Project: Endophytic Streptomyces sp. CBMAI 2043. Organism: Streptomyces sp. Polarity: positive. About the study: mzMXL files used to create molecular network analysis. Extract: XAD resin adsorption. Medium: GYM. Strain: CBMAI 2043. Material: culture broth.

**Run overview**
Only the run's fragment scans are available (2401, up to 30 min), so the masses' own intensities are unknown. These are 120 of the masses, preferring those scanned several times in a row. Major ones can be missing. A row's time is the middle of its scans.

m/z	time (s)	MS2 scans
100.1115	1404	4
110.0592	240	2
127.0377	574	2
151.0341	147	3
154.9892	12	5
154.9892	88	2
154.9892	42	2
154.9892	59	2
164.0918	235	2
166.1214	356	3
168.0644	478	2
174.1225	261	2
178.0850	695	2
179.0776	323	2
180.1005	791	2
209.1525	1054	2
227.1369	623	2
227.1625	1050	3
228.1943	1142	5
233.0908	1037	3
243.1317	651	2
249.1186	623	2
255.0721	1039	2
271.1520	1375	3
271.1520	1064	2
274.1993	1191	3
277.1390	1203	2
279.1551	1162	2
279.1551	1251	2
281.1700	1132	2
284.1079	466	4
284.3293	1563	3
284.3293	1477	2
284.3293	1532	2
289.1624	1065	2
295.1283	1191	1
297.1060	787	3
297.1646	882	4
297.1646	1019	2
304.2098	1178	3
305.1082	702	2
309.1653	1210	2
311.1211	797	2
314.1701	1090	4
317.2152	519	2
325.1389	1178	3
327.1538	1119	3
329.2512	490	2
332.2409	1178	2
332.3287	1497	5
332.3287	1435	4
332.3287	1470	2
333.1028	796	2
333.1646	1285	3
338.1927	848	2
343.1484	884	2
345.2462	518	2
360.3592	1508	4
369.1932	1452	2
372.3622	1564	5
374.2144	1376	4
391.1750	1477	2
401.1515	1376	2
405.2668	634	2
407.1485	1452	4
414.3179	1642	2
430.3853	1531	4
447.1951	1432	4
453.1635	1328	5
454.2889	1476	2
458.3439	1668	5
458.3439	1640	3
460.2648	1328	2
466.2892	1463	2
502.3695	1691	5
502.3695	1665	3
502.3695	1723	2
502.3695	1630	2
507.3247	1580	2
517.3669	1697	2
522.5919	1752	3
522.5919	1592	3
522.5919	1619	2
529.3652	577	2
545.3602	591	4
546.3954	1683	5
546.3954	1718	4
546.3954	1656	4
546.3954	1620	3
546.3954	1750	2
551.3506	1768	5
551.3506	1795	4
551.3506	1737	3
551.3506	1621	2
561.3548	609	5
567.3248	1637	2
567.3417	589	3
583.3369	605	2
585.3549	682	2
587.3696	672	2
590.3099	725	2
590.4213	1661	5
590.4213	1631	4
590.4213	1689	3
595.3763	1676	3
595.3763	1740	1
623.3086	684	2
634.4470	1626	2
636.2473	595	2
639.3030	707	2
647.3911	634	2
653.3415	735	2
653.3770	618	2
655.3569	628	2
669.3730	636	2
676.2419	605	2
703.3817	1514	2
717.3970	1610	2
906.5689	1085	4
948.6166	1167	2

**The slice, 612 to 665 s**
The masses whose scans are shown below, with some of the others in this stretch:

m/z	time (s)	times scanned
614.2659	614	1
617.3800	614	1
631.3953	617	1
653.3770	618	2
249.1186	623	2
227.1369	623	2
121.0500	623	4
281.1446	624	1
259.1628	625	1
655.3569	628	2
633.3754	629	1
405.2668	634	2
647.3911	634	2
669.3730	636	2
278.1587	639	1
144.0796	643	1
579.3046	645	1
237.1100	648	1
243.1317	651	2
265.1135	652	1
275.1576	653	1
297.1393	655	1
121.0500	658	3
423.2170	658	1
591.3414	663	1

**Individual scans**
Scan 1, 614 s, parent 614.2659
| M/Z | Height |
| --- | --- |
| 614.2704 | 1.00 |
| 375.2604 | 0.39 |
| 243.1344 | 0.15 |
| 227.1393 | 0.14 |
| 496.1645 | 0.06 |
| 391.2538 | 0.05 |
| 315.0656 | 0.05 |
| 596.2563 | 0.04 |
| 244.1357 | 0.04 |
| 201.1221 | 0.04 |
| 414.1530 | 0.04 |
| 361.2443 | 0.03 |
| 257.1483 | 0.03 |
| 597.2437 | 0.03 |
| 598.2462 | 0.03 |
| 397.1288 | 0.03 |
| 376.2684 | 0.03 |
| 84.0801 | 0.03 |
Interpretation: Formula only (level 4): C30H34F3N7O4, [M+H]+.
Fragment ions:
- 84.0801: C5H10N+
- 361.2443: C22H31F2N2+
- 596.2563: C30H33F3N7O3+ loss of H2O
- 597.2437: C30H32F3N6O4+ loss of NH3
- 614.2704: C30H35F3N7O4+ (precursor)

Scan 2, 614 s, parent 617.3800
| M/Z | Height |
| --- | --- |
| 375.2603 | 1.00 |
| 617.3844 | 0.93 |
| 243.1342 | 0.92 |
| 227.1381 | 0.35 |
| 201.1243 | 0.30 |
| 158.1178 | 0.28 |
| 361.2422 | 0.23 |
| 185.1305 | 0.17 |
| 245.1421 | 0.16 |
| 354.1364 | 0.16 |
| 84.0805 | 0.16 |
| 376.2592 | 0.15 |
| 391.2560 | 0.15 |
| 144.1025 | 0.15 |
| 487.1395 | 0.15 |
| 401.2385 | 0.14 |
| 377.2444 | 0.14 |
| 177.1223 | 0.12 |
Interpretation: C28H53N6O9+; most likely C28H52N6O9 as [M+H]+. No structure assigned. Confidence 0.97.
Possible structures for C28H52N6O9 [M+H]+ (probability):
- CCC(=O)NCCCCCN(O)C(=O)CCC(=O)NCCCCCN(O)C(=O)CCC(=O)NCCCCCN(O)C(C)=O (42%)
- C2 acyl DFO-D, CCC(=O)N(O)CCCCCNC(=O)CCC(=O)N(O)CCCCCNC(=O)CCC(=O)N(O)CCCCCNC(C)=O (in silico) (8%)
- something else (50%)
Fragment ions:
- 84.0805: C5H10N+
- 144.1025: C7H14NO2+
- 158.1178: C8H16NO2+
- 201.1243: C9H17N2O3+
- 245.1421: C15H19NO2+•
- 375.2603: C17H35N4O5+
- 376.2592: C21H34N3O3+
- 377.2444: C21H33N2O4+
- 391.2560: C17H35N4O6+
- 401.2385: C18H33N4O6+
- 617.3844: C28H53N6O9+ (precursor)

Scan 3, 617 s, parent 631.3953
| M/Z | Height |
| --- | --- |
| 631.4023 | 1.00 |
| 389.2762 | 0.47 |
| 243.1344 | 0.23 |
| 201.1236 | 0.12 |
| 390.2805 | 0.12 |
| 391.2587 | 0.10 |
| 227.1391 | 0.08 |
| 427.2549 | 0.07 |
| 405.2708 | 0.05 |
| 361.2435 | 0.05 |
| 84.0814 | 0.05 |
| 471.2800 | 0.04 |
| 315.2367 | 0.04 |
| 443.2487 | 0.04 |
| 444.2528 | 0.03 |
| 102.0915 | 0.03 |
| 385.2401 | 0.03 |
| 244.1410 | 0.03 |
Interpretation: C29H55N6O9+; most likely C29H54N6O9 as [M+H]+. No structure assigned. Confidence 0.94.
Possible structures for C29H54N6O9 [M+H]+ (probability):
- CC(=O)N(O)CCCCCNC(=O)CCC(=O)N(O)CCCCCNC(=O)CCC(=O)N(O)CCCCCNC(=O)C(C)C (26%)
- CCCC(=O)NCCCCCN(O)C(=O)CCC(=O)NCCCCCN(O)C(=O)CCC(=O)NCCCCCN(O)C(C)=O (17%)
- CCCC(=O)N(O)CCCCCNC(=O)CCC(=O)N(O)CCCCCNC(=O)CCC(=O)N(O)CCCCCNC(C)=O (in silico) (5%)
- something else (52%)
Fragment ions:
- 84.0814: C5H10N+
- 102.0915: C5H12NO+
- 201.1236: C9H17N2O3+
- 227.1391: C11H19N2O3+
- 244.1410: C9H18N5O3+
- 361.2435: C16H33N4O5+
- 385.2401: C13H33N6O7+
- 389.2762: C18H37N4O5+
- 391.2587: C22H35N2O4+
- 405.2708: C18H37N4O6+
- 427.2549: C20H35N4O6+
- 443.2487: C20H35N4O7+
- 631.4023: C29H55N6O9+ (precursor)

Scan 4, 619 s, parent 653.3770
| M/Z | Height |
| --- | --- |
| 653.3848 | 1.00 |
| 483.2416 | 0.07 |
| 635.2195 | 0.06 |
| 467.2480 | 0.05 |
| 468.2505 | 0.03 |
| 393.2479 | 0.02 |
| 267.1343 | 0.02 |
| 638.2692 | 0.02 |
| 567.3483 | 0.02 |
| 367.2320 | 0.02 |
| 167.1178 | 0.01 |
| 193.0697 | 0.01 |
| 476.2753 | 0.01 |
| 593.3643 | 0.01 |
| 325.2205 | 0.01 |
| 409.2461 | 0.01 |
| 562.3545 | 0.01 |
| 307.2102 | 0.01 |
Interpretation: Comes out with scan 3, and together they fit one molecule, C29H54N6O9, as [M+H]+ there and [M+Na]+ here. The ion is then C29H54N6NaO9+.
Fragment ions:
- 167.1178: C9H15N2O+
- 193.0697: C6H10N4NaO2+
- 468.2505: C26H34N3O5+
- 483.2416: C20H36N4NaO8+
- 593.3643: C27H50N6NaO7+ loss of C2H4O2
- 653.3848: C29H54N6NaO9+ (precursor)

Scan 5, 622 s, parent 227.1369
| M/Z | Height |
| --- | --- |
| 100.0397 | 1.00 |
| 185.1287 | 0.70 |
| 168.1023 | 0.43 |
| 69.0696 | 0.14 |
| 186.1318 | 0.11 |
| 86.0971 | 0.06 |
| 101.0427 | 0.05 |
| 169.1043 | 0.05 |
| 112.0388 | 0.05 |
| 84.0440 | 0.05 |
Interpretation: C11H19N2O3+; most likely C11H18N2O3 as [M+H]+. No structure assigned. Confidence 0.71.
Fragment ions:
- 69.0696: C5H9+
- 84.0440: C4H6NO+
- 86.0971: C5H12N+
- 100.0397: C4H6NO2+
- 112.0388: C5H6NO2+
- 168.1023: C9H14NO2+ loss of C2H5NO
- 185.1287: C9H17N2O2+ loss of C2H2O

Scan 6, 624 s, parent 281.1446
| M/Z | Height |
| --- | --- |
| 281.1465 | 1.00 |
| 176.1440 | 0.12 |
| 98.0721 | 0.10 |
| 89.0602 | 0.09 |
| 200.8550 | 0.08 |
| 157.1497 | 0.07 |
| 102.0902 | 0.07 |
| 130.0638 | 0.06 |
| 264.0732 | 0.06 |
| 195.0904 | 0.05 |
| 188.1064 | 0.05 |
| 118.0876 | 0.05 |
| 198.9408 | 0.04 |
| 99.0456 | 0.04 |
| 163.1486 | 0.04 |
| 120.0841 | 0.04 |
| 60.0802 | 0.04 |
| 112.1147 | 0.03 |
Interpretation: Fragments with one fitting formula: 60.0802 C3H10N+.

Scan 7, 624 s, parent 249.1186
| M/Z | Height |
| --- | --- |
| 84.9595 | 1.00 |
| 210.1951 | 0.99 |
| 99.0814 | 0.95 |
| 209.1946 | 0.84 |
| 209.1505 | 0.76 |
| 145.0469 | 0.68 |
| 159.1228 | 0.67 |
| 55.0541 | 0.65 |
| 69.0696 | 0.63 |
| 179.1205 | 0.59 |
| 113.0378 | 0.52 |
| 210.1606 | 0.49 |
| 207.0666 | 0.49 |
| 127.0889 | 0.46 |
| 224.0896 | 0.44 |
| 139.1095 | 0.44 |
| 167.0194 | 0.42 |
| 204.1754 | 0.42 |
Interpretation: Elutes with scan 5, and the two masses fit one molecule, C11H18N2O3, as [M+H]+ there and [M+Na]+ here. Going by this scan only: No confident match or formula.

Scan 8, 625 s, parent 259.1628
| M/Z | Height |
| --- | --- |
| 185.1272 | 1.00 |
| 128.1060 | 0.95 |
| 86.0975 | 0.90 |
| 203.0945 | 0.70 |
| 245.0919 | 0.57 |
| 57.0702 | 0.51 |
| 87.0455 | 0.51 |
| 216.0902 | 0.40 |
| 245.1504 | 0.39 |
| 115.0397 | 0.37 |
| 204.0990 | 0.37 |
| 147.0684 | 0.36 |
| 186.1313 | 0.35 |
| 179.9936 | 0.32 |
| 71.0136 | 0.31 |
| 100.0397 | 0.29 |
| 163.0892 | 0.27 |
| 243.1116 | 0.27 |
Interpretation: Ion formula probably C12H23N2O4+.

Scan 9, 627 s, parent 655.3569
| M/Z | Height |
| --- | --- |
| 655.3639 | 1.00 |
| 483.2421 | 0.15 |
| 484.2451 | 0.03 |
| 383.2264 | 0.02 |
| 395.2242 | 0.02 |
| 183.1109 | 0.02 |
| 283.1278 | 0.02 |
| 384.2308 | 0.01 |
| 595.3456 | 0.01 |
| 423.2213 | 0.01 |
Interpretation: C28H52N6NaO10+; most likely C28H52N6O10 as [M+Na]+. No structure assigned. Another ion of the same compound would help confirm this. Confidence 0.88.
Fragment ions:
- 183.1109: C7H16N2NaO2+
- 655.3639: C28H52N6NaO10+ (precursor)

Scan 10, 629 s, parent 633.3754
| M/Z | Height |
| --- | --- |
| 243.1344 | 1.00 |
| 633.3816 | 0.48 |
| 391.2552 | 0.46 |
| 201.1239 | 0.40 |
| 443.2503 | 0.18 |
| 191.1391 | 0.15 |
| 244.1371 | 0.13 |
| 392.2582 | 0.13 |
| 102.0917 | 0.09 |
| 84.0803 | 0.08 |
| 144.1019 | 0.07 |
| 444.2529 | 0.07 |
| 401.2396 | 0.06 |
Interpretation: Comes out with scan 9, and together they fit one molecule, C28H52N6O10, as [M+Na]+ there and [M+H]+ here. The ion is then C28H53N6O10+.
Possible structures for C28H52N6O10 [M+H]+ (probability):
- CC(=O)N(O)CCCCCNC(=O)CCC(=O)N(O)CCCCCNC(=O)CCC(=O)N(O)CCCCCNC(=O)C(C)O (in silico) (20%)
- something else (80%)
Fragment ions:
- 84.0803: C5H10N+
- 102.0917: C5H12NO+
- 144.1019: C7H14NO2+
- 191.1391: C8H19N2O3+
- 201.1239: C9H17N2O3+
- 391.2552: C17H35N4O6+
- 443.2503: C20H35N4O7+
- 633.3816: C28H53N6O10+ (precursor)

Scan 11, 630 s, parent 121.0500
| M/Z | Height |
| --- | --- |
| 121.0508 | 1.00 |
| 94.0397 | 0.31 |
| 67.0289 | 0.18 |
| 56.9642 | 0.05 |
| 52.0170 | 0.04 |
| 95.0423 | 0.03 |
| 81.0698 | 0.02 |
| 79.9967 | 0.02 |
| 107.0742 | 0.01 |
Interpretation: Likely Purine, c1ncc2nc[nH]c2n1 (C5H4N4, [M+H]+). Confidence 0.70.
Possible structures for C5H4N4 [M+H]+ (probability):
- Purine, c1ncc2nc[nH]c2n1 (70%)
- 2,4,7,8-tetrazabicyclo[4.2.1]nona-1(8),2,4,6(9)-tetraene, C1=NC=Nc2cc1[nH]n2 (3%)
- something else (27%)
Fragment ions:
- 67.0289: C3H3N2+ loss of C2H2N2
- 94.0397: C4H4N3+ loss of HCN
- 121.0508: C5H5N4+ (precursor)

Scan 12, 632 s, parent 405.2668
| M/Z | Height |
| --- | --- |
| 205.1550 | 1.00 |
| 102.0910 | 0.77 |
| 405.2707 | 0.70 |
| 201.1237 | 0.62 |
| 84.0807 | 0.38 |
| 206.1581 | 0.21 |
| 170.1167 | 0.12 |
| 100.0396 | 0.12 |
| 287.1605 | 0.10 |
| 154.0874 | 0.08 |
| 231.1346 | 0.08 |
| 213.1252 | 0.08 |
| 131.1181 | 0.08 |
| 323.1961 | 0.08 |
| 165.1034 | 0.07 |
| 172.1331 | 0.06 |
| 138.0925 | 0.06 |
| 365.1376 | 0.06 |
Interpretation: Fragments with one fitting formula: 131.1181 C6H15N2O+, 100.0396 C4H6NO2+, 84.0807 C5H10N+. Tentative formulas, best first: C18H37N4O6+ 0.19. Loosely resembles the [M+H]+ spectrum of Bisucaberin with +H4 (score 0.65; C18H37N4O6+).

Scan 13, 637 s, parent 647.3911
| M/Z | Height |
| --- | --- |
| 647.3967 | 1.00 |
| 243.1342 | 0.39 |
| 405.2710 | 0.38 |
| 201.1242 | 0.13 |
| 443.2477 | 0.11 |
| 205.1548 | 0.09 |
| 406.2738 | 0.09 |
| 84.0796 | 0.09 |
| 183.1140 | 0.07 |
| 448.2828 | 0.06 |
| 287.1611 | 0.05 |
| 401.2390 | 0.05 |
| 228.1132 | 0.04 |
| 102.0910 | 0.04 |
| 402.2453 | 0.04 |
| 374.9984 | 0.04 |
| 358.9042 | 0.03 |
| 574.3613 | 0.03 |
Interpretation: C29H55N6O10+; most likely C29H54N6O10 as [M+H]+. No structure assigned. Confidence 0.96.
Fragment ions:
- 102.0910: C5H12NO+
- 201.1242: C9H17N2O3+
- 205.1548: C9H21N2O3+
- 228.1132: C13H14N3O+
- 402.2453: C15H36N3O9+
- 405.2710: C18H37N4O6+
- 647.3967: C29H55N6O10+ (precursor)

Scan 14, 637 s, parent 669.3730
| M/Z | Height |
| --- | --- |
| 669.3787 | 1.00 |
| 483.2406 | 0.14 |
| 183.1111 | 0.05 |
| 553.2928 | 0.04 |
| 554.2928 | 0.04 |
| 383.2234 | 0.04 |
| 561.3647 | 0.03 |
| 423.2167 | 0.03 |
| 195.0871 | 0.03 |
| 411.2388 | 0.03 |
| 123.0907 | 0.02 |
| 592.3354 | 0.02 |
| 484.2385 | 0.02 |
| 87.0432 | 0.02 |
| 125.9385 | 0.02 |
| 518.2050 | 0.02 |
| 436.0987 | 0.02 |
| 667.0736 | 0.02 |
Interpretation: Appears at about the same time as scan 13, and together they fit one molecule, C29H54N6O10, as [M+H]+ there and [M+Na]+ here. So this ion is probably C29H54N6NaO10+.
Fragment ions:
- 87.0432: C4H7O2+
- 183.1111: C7H16N2NaO2+
- 383.2234: C13H31N6O7+
- 411.2388: C22H35O7+
- 561.3647: C28H50N4NaO6+
- 592.3354: C29H46N5O8+
- 669.3787: C29H54N6NaO10+ (precursor)

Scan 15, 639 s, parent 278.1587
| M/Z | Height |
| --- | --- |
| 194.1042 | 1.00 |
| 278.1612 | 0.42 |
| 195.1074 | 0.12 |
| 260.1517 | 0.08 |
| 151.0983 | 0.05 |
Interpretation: C13H20N5O2+; most likely C13H19N5O2 as [M+H]+. No structure assigned. Confidence 0.73.
Fragment ions:
- 151.0983: C7H11N4+
- 194.1042: C8H12N5O+ loss of C5H8O
- 260.1517: C13H18N5O+ loss of H2O
- 278.1612: C13H20N5O2+ (precursor)

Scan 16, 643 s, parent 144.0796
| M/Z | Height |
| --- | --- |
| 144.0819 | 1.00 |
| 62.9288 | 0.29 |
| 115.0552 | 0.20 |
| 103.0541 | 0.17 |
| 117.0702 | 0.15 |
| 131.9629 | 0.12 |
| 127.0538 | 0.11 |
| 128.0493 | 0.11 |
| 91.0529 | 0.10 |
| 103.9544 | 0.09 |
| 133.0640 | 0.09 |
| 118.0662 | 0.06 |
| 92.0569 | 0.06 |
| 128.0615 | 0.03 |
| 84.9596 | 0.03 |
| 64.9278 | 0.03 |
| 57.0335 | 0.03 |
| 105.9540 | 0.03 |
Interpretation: The ion is C10H10N+.

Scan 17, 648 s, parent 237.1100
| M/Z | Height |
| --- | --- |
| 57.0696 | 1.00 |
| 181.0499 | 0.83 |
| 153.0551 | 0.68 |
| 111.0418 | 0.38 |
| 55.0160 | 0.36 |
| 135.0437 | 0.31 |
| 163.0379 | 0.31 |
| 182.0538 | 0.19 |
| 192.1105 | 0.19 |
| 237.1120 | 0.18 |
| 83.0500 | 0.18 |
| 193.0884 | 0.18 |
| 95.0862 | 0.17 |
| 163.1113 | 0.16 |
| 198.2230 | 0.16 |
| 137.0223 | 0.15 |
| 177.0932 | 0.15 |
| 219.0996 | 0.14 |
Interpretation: Precursor loses C4H8 to 181.0499, C2H2O3 to 163.1113. Fragments with one fitting formula: 95.0862 C7H11+, 83.0500 C5H7O+, 57.0696 C4H9+.

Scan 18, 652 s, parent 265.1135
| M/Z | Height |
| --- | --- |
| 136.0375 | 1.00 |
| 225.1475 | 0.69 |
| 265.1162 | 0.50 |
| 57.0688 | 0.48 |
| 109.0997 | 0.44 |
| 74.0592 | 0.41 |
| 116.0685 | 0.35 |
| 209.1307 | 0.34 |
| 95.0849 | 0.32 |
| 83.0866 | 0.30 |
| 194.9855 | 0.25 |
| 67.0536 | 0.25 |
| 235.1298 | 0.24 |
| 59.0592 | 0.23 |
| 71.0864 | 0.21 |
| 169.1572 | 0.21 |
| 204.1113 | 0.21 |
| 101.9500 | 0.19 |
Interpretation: The ion is C11H18N2NaO4+. Another ion of the same compound would help confirm this.

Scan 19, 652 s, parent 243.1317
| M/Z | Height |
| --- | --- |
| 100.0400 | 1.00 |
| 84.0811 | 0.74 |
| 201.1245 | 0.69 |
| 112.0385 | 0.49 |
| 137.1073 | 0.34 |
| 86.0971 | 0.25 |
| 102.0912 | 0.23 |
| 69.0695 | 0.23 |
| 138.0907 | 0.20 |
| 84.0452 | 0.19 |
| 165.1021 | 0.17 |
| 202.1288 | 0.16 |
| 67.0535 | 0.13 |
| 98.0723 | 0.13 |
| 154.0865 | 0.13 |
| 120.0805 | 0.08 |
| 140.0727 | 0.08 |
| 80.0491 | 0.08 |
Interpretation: C11H19N2O4+; most likely C11H18N2O4 as [M+H]+. No structure assigned. Confidence 0.97.
Possible structures for C11H18N2O4 [M+H]+ (probability):
- UNII-73HDP58ZFK, CC(=O)N(O)CCCCCN1C(=O)CCC1=O (15%)
- something else (85%)
Fragment ions:
- 67.0535: C5H7+
- 69.0695: C5H9+
- 80.0491: C5H6N+
- 84.0452: C4H6NO+
- 84.0811: C5H10N+
- 86.0971: C5H12N+
- 100.0400: C4H6NO2+
- 102.0912: C5H12NO+
- 112.0385: C5H6NO2+
- 120.0805: C8H10N+
- 137.1073: C8H13N2+
- 138.0907: C8H12NO+
- 154.0865: C8H12NO2+ loss of C3H7NO2
- 165.1021: C9H13N2O+ loss of C2H6O3
- 201.1245: C9H17N2O3+ loss of C2H2O

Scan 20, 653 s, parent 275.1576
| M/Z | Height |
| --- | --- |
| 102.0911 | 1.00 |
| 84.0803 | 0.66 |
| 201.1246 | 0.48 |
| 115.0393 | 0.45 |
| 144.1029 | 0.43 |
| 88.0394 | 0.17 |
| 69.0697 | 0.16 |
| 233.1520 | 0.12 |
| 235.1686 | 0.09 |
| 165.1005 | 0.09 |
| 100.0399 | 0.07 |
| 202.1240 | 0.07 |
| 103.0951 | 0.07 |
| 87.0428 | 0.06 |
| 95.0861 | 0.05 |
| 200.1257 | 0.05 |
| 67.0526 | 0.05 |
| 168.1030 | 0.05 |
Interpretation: C12H23N2O5+; most likely C12H22N2O5 as [M+H]+. No structure assigned. Confidence 0.96.
Possible structures for C12H22N2O5 [M+H]+ (probability):
- COC(=O)CCC(=O)NCCCCCN(O)C(C)=O (in silico) (18%)
- something else (82%)
Fragment ions:
- 69.0697: C5H9+
- 84.0803: C5H10N+
- 88.0394: C3H6NO2+
- 95.0861: C7H11+
- 100.0399: C4H6NO2+
- 102.0911: C5H12NO+
- 115.0393: C5H7O3+
- 144.1029: C7H14NO2+

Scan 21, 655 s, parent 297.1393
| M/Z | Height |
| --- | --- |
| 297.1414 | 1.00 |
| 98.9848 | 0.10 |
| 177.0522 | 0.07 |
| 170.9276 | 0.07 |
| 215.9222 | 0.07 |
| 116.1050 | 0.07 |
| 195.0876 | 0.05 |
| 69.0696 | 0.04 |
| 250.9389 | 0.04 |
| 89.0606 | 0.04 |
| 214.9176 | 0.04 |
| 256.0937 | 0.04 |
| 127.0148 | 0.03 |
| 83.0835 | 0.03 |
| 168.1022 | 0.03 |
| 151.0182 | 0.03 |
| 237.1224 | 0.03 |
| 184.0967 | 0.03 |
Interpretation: Elutes with scan 20, and the two masses fit one molecule, C12H22N2O5, as [M+H]+ there and [M+Na]+ here. The ion is then C12H22N2NaO5+.

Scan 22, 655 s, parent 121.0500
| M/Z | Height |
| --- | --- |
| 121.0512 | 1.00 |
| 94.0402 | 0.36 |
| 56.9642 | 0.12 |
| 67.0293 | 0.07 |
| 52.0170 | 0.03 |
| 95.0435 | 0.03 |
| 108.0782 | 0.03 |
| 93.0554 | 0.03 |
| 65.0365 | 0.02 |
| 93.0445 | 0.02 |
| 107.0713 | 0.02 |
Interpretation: Likely Purine, c1ncc2nc[nH]c2n1 (C5H4N4, [M+H]+). A better scan would help confirm this. Confidence 0.78.
Possible structures for C5H4N4 [M+H]+ (probability):
- Purine, c1ncc2nc[nH]c2n1 (78%)
- something else (22%)
Fragment ions:
- 67.0293: C3H3N2+ loss of C2H2N2
- 94.0402: C4H4N3+ loss of HCN
- 121.0512: C5H5N4+ (precursor)

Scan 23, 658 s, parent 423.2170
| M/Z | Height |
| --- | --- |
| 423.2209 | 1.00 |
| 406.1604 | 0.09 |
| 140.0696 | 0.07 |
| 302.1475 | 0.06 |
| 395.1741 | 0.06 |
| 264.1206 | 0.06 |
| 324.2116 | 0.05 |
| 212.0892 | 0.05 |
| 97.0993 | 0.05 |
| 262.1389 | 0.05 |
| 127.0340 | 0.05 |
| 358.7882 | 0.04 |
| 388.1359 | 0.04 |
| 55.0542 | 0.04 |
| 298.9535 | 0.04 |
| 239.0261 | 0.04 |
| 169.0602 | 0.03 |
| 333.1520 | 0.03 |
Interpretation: Ion formula probably C18H32N4NaO6+. Another ion of the same compound would help confirm this.

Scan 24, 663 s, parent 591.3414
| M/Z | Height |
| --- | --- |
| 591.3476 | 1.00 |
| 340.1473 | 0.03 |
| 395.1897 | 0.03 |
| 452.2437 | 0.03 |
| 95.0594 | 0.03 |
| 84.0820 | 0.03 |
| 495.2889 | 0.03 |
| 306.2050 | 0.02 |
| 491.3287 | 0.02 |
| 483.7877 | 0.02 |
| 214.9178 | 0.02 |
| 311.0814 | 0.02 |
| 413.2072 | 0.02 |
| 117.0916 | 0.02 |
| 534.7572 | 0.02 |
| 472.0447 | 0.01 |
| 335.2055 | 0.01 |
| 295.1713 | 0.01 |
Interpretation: Ion formula probably C27H48N6NaO7+. Another ion of the same compound would help confirm this. Confidence 0.77.
Fragment ions:
- 117.0916: C6H13O2+
- 295.1713: C9H23N6O5+
- 311.0814: C20H11N2O2+
- 340.1473: C13H23N3NaO6+
- 395.1897: C16H28N4NaO6+
- 495.2889: C21H40N6NaO6+ loss of C6H8O
- 591.3476: C27H48N6NaO7+ (precursor)

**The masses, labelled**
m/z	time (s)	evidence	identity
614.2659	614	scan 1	probably C30H34F3N7O4 [M+H]+
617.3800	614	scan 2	probably C28H52N6O9 [M+H]+
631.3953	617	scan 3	probably C29H54N6O9 [M+H]+
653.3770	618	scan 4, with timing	probably [M+Na]+ of the molecule that gives 631.3953 (C29H54N6O9)
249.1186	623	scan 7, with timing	probably [M+Na]+ of the molecule that gives 227.1369 (C11H18N2O3)
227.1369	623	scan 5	probably C11H18N2O3 [M+H]+
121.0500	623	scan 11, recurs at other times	likely Purine, C5H4N4 [M+H]+ (perhaps background, or a peak's tail)
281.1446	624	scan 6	unknown
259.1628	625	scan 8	tentatively C12H23N2O4+
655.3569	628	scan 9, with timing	probably [M+Na]+ of the molecule that gives 633.3754 (C28H52N6O10)
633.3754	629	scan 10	probably C28H52N6O10 [M+H]+
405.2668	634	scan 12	unknown
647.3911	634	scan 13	probably C29H54N6O10 [M+H]+
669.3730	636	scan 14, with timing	probably [M+Na]+ of the molecule that gives 647.3911 (C29H54N6O10)
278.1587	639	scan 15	probably C13H19N5O2 [M+H]+
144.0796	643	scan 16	probably C10H10N+
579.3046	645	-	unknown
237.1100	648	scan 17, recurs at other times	unknown (perhaps background, or a peak's tail)
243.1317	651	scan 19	probably C11H18N2O4 [M+H]+
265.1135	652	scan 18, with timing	probably [M+Na]+ of the molecule that gives 243.1317 (C11H18N2O4)
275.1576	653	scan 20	probably C12H22N2O5 [M+H]+
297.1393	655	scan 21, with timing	probably [M+Na]+ of the molecule that gives 275.1576 (C12H22N2O5)
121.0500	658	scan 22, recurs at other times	likely Purine, C5H4N4 [M+H]+ (perhaps background, or a peak's tail)
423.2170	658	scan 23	tentatively C18H32N4NaO6+
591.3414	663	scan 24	tentatively C27H48N6NaO7+

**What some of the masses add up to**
- At 617 s, 2 masses probably come from one molecule, C29H54N6O9: 631.3953 [M+H]+ and 653.3770 [M+Na]+.
- At 623 s, 2 masses probably come from one molecule, C11H18N2O3: 227.1369 [M+H]+ and 249.1186 [M+Na]+.
- At 629 s, 2 masses probably come from one molecule, C28H52N6O10: 633.3754 [M+H]+ and 655.3569 [M+Na]+.
- At 634 s, 2 masses probably come from one molecule, C29H54N6O10: 647.3911 [M+H]+ and 669.3730 [M+Na]+.
- At 651 s, 2 masses probably come from one molecule, C11H18N2O4: 243.1317 [M+H]+ and 265.1135 [M+Na]+.
- At 653 s, 2 masses probably come from one molecule, C12H22N2O5: 275.1576 [M+H]+ and 297.1393 [M+Na]+.